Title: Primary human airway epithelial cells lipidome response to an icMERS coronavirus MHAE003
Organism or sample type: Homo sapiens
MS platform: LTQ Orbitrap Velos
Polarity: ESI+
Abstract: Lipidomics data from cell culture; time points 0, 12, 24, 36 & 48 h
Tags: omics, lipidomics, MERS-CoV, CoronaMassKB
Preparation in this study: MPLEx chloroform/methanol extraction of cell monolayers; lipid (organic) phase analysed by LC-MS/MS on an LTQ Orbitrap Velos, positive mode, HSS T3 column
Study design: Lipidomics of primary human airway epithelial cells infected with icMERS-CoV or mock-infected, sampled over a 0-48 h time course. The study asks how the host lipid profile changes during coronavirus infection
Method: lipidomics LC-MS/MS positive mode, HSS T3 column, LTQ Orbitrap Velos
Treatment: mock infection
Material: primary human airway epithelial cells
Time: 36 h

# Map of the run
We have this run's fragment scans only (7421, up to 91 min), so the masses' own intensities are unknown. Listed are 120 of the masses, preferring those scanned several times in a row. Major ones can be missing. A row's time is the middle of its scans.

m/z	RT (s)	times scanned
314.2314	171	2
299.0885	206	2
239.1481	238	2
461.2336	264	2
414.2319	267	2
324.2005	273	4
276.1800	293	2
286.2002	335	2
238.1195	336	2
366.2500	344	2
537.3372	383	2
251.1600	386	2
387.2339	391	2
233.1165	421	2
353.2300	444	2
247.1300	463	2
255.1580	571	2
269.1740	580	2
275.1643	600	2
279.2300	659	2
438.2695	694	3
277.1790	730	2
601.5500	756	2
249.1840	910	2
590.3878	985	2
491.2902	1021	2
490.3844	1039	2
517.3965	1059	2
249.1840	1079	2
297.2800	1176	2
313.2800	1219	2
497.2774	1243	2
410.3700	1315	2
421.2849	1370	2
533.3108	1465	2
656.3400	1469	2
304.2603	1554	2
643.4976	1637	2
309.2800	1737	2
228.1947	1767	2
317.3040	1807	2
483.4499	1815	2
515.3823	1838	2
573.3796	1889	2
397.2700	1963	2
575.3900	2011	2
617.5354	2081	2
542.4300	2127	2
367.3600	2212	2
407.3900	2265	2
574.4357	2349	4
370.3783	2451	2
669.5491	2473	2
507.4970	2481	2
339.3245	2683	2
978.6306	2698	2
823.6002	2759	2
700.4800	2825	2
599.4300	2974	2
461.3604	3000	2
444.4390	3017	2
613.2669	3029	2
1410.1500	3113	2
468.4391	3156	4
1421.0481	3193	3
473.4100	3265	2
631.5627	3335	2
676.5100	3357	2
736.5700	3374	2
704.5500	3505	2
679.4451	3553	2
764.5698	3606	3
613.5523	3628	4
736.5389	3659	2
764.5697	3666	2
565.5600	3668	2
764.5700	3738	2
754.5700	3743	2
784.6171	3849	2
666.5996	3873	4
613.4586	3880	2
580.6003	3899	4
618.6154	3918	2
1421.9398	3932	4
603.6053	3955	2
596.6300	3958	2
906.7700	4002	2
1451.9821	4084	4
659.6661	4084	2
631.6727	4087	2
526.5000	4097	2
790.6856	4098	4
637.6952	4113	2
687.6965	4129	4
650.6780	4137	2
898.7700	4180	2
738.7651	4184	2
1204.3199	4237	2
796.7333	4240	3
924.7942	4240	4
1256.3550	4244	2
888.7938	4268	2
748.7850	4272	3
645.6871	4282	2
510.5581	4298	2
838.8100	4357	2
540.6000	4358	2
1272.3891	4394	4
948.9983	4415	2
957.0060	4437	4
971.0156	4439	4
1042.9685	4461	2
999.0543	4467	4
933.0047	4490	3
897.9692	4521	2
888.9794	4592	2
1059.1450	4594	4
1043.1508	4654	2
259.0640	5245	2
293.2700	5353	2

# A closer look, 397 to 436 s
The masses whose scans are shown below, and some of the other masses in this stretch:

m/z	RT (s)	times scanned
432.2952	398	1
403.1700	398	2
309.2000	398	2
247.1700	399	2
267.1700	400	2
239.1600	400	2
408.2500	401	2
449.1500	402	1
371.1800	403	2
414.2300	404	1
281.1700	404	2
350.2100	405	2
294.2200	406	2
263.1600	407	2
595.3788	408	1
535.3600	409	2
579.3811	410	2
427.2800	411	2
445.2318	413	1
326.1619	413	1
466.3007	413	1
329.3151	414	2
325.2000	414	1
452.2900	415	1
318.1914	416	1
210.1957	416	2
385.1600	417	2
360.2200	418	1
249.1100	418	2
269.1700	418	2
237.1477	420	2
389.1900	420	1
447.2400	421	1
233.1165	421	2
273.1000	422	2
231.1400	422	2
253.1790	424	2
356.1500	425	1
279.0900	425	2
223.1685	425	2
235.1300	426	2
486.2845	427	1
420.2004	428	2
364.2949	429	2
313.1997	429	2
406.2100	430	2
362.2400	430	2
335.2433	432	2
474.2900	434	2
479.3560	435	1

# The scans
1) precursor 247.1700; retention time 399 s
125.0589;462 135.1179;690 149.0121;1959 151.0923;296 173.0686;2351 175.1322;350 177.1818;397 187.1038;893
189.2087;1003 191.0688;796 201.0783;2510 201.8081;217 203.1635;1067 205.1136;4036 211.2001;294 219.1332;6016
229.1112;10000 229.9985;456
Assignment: Ion formula probably C16H23O2+. A better scan would help confirm this. Some main peaks are unassigned, so the spectrum may be mixed.

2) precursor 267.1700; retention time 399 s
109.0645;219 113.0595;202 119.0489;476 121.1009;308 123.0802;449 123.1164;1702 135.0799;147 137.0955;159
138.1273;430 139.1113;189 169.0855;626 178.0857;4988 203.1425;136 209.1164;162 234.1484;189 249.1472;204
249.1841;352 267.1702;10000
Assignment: Ion C14H23N2O3+, likely [M+H]+ of C14H22N2O3; structure open.
Peaks: m/z 109.0645 C7H9O+ | m/z 113.0595 C6H9O2+ | m/z 119.0489 C8H7O+ | m/z 121.1009 C9H13+ | m/z 123.0802 C8H11O+ | m/z 123.1164 C9H15+ | m/z 138.1273 C9H16N+ | m/z 169.0855 C9H13O3+ | m/z 178.0857 C10H12NO2+ | m/z 267.1702 C14H23N2O3+ precursor
Chance of each structure for C14H22N2O3 [M+H]+: CC1(C)CC(NC(=O)c2ccco2)CC(C)(C)N1O (0.22) | CC1(C)CC(N2CC(=O)C=CC2=O)CC(C)(C)N1O (0.07) | not listed (0.71)

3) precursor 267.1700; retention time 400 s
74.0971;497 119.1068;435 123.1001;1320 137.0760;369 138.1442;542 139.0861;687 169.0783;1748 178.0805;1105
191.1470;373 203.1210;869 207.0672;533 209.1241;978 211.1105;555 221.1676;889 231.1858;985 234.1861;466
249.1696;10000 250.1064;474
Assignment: Ion formula probably C14H23N2O3+. A better scan would help confirm this. Some main peaks are unassigned, so the spectrum may be mixed.

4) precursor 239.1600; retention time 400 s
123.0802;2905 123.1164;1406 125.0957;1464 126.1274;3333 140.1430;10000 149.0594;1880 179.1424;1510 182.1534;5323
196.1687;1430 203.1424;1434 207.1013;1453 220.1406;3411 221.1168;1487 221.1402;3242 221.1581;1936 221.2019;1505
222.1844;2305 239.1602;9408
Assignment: No formula scored well. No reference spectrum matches.

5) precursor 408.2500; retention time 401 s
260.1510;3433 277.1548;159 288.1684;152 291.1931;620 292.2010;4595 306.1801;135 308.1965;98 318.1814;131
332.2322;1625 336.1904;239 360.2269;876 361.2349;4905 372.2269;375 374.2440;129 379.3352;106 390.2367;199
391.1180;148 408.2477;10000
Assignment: Candidate ion formulas, none certain: C19H39NO6P+ 0.45. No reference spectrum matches.

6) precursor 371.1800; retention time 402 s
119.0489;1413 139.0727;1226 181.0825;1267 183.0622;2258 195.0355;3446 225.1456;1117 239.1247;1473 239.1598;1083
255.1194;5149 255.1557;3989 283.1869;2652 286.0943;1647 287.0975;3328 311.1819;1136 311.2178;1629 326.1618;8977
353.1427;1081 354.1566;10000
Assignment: Reads as metal adduct ion.

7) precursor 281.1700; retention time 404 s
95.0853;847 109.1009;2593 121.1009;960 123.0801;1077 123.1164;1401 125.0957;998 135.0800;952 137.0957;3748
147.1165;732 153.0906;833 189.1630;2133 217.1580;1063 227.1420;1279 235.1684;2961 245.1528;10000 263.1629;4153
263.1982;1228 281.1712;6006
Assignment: Fragments with one fitting formula: 123.1164 C9H15+, 121.1009 C9H13+, 109.1009 C8H13+, 95.0853 C7H11+. No formula scored well. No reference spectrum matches.

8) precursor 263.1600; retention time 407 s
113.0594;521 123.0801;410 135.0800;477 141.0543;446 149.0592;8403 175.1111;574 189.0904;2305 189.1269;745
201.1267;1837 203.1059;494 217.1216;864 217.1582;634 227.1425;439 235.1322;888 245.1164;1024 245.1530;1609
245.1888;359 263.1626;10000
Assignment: Ion formula probably C16H23O3+.
Peaks: m/z 113.0594 C6H9O2+ | m/z 123.0801 C8H11O+ | m/z 135.0800 C9H11O+ | m/z 141.0543 C7H9O3+ | m/z 149.0592 C9H9O2+ | m/z 175.1111 C12H15O+ | m/z 189.0904 C12H13O2+ | m/z 189.1269 C13H17O+ | m/z 201.1267 C14H17O+ | m/z 203.1059 C13H15O2+ | m/z 217.1216 C14H17O2+ | m/z 217.1582 C15H21O+ | m/z 227.1425 C16H19O+ | m/z 235.1322 C14H19O3+ | m/z 245.1530 C16H21O2+ | m/z 263.1626 C16H23O3+ precursor

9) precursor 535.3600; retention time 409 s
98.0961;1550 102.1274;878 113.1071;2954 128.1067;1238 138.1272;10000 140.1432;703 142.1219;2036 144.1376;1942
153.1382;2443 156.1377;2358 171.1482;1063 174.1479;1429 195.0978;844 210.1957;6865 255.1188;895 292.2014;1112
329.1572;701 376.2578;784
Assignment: Fragments with one fitting formula: 153.1382 C9H17N2+, 140.1432 C9H18N+, 138.1272 C9H16N+, 113.1071 C6H13N2+, 102.1274 C6H16N+, 98.0961 C6H12N+. No formula scored well. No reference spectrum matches.

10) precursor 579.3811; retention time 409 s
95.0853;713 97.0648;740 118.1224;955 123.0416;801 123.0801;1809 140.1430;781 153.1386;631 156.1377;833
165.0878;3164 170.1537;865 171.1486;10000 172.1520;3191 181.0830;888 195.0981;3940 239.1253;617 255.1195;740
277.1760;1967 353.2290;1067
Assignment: Fragments with one fitting formula: 153.1386 C9H17N2+, 140.1430 C9H18N+, 118.1224 C6H16NO+, 95.0853 C7H11+. No formula scored well. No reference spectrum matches.

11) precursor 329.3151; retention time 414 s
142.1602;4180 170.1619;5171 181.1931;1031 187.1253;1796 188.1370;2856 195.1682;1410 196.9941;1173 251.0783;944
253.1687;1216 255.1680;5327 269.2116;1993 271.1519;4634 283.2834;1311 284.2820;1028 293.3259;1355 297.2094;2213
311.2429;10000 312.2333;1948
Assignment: Ion formula C19H41N2O2+; adduct and structure open. A better scan would help confirm this. Some main peaks are unassigned, so the spectrum may be mixed.

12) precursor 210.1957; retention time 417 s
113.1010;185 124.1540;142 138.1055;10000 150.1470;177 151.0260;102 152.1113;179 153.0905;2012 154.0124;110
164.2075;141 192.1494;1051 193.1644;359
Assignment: Ion formula C12H24N3+; adduct and structure open. A better scan would help confirm this. Some main peaks are unassigned, so the spectrum may be mixed.

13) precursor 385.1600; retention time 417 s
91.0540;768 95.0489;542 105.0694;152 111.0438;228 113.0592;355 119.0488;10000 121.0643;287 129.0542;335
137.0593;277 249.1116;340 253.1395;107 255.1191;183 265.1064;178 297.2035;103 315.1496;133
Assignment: Ion C22H25O6+, likely [M+H]+ of C22H24O6; structure open. Likely class: Benzene and substituted derivatives.
Peaks: m/z 91.0540 C7H7+ | m/z 95.0489 C6H7O+ | m/z 119.0488 C8H7O+
Chance of each structure for C22H24O6 [M+H]+: COC1CC(OC(=O)c2ccc(C)cc2)C(COC(=O)c2ccc(C)cc2)O1 (0.18) | COC1CC(OC(=O)c2ccc(C)cc2)C(OC(=O)c2ccc(C)cc2)CO1 (0.04) | not listed (0.78)

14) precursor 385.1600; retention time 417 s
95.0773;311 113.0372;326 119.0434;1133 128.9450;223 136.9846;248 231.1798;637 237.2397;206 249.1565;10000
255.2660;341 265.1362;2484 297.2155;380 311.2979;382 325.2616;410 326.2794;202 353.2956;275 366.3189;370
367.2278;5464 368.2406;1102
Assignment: Ion formula C22H25O6+; adduct and structure open. A better scan would help confirm this. Some main peaks are unassigned, so the spectrum may be mixed.

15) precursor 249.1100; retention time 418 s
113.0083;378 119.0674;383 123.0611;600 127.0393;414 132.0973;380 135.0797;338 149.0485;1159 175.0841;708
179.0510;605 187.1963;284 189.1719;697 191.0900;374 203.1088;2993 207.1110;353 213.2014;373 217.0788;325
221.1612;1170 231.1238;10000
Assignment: Ion formula C14H17O4+; adduct and structure open. A better scan would help confirm this. Some main peaks are unassigned, so the spectrum may be mixed.

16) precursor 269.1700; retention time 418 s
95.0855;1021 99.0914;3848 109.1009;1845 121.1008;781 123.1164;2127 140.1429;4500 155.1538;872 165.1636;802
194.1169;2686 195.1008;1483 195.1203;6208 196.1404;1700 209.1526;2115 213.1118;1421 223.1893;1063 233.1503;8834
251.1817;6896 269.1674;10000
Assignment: Precursor loses 2 H2O to 233.1503. Fragments with one fitting formula: 165.1636 C12H21+, 95.0855 C7H11+. No formula scored well. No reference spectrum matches.

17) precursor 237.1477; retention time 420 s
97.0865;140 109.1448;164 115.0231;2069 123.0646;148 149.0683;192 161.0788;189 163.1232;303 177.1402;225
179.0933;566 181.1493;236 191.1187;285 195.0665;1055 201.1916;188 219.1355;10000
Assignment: Ion formula C14H21O3+; adduct and structure open. A better scan would help confirm this.

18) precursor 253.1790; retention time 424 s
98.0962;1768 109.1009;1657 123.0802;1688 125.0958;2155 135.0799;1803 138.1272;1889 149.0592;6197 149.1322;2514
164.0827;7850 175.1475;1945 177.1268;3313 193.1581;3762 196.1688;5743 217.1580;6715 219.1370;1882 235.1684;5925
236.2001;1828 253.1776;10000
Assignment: Ion C15H25O3+, likely [M+H]+ of C15H24O3; structure open.
Peaks: m/z 109.1009 C8H13+ | m/z 123.0802 C8H11O+ | m/z 125.0958 C8H13O+ | m/z 135.0799 C9H11O+ | m/z 149.1322 C11H17+ | m/z 164.0827 C10H12O2+• | m/z 175.1475 C13H19+ | m/z 177.1268 C12H17O+ | m/z 193.1581 C13H21O+ | m/z 217.1580 C15H21O+ | m/z 219.1370 C14H19O2+ | m/z 235.1684 C15H23O2+ | m/z 253.1776 C15H25O3+ precursor

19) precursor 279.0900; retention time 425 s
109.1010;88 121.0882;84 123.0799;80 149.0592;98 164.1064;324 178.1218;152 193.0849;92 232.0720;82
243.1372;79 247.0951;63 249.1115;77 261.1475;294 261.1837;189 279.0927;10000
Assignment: Probably not a sample metabolite as such: calcium adduct ion, CaC10H22NO3Cl+.

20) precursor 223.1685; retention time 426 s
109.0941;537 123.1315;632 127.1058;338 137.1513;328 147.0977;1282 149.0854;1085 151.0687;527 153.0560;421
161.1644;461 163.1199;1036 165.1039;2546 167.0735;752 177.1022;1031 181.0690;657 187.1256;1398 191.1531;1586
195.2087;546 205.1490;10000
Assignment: Ion formula probably C14H23O2+. A better scan would help confirm this. Some main peaks are unassigned, so the spectrum may be mixed.

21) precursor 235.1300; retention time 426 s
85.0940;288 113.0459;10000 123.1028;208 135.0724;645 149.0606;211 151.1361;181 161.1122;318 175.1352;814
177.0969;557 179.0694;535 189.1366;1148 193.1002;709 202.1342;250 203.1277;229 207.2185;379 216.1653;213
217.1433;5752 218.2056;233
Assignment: Ion formula probably C14H19O3+. A better scan would help confirm this. Some main peaks are unassigned, so the spectrum may be mixed.

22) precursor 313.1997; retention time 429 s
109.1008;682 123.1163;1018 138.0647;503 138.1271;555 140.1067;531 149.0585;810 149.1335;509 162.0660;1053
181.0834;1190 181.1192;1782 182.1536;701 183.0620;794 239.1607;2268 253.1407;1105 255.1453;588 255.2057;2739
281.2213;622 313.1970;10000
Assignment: Fragments with one fitting formula: 138.1271 C9H16N+, 123.1163 C9H15+, 109.1008 C8H13+. No formula scored well. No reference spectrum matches.

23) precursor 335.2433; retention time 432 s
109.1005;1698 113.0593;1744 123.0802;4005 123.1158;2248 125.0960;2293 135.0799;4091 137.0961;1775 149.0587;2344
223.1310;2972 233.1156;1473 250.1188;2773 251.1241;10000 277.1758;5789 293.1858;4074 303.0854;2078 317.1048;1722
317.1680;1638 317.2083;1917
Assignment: Fragments with one fitting formula: 109.1005 C8H13+. No formula scored well. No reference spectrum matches.

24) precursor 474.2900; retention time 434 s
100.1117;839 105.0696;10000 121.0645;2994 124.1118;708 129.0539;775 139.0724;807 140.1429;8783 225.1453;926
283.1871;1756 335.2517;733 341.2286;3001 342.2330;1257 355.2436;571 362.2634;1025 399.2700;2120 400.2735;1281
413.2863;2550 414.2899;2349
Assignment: Fragments with one fitting formula: 140.1429 C9H18N+, 124.1118 C8H14N+, 105.0696 C8H9+, 100.1117 C6H14N+. No formula scored well. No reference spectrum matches.

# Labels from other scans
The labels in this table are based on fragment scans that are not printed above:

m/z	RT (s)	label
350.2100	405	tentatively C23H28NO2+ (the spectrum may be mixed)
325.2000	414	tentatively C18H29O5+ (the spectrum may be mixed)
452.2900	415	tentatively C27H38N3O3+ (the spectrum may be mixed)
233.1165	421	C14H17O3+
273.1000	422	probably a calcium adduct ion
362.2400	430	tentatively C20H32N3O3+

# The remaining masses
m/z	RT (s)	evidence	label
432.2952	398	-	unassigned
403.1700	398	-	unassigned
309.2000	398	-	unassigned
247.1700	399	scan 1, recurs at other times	tentatively C16H23O2+ (the spectrum may be mixed) (perhaps background, or a peak's tail)
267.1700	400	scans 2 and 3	probably C14H22N2O3 [M+H]+
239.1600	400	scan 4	unassigned
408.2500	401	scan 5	unassigned
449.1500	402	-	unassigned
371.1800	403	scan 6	probably a metal adduct ion
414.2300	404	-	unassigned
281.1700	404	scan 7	unassigned
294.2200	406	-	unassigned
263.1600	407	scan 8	tentatively C16H23O3+
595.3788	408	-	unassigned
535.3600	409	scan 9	unassigned
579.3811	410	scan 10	unassigned
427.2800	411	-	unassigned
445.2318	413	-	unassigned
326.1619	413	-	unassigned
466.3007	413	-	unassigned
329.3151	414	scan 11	probably C19H41N2O2+ (the spectrum may be mixed)
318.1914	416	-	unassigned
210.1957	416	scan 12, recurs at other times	probably C12H24N3+ (the spectrum may be mixed) (perhaps background, or a peak's tail)
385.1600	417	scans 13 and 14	probably C22H24O6 [M+H]+
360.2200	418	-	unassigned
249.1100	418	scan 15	probably C14H17O4+ (the spectrum may be mixed)
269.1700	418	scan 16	unassigned
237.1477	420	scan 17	probably C14H21O3+
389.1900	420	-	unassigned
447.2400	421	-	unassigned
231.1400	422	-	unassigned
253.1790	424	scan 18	probably C15H24O3 [M+H]+
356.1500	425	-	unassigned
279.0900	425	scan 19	probably a calcium adduct ion
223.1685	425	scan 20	tentatively C14H23O2+ (the spectrum may be mixed)
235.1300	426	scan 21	tentatively C14H19O3+ (the spectrum may be mixed)
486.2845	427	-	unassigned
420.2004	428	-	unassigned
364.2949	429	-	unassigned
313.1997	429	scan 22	unassigned
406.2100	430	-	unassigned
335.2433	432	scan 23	unassigned
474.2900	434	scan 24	unassigned
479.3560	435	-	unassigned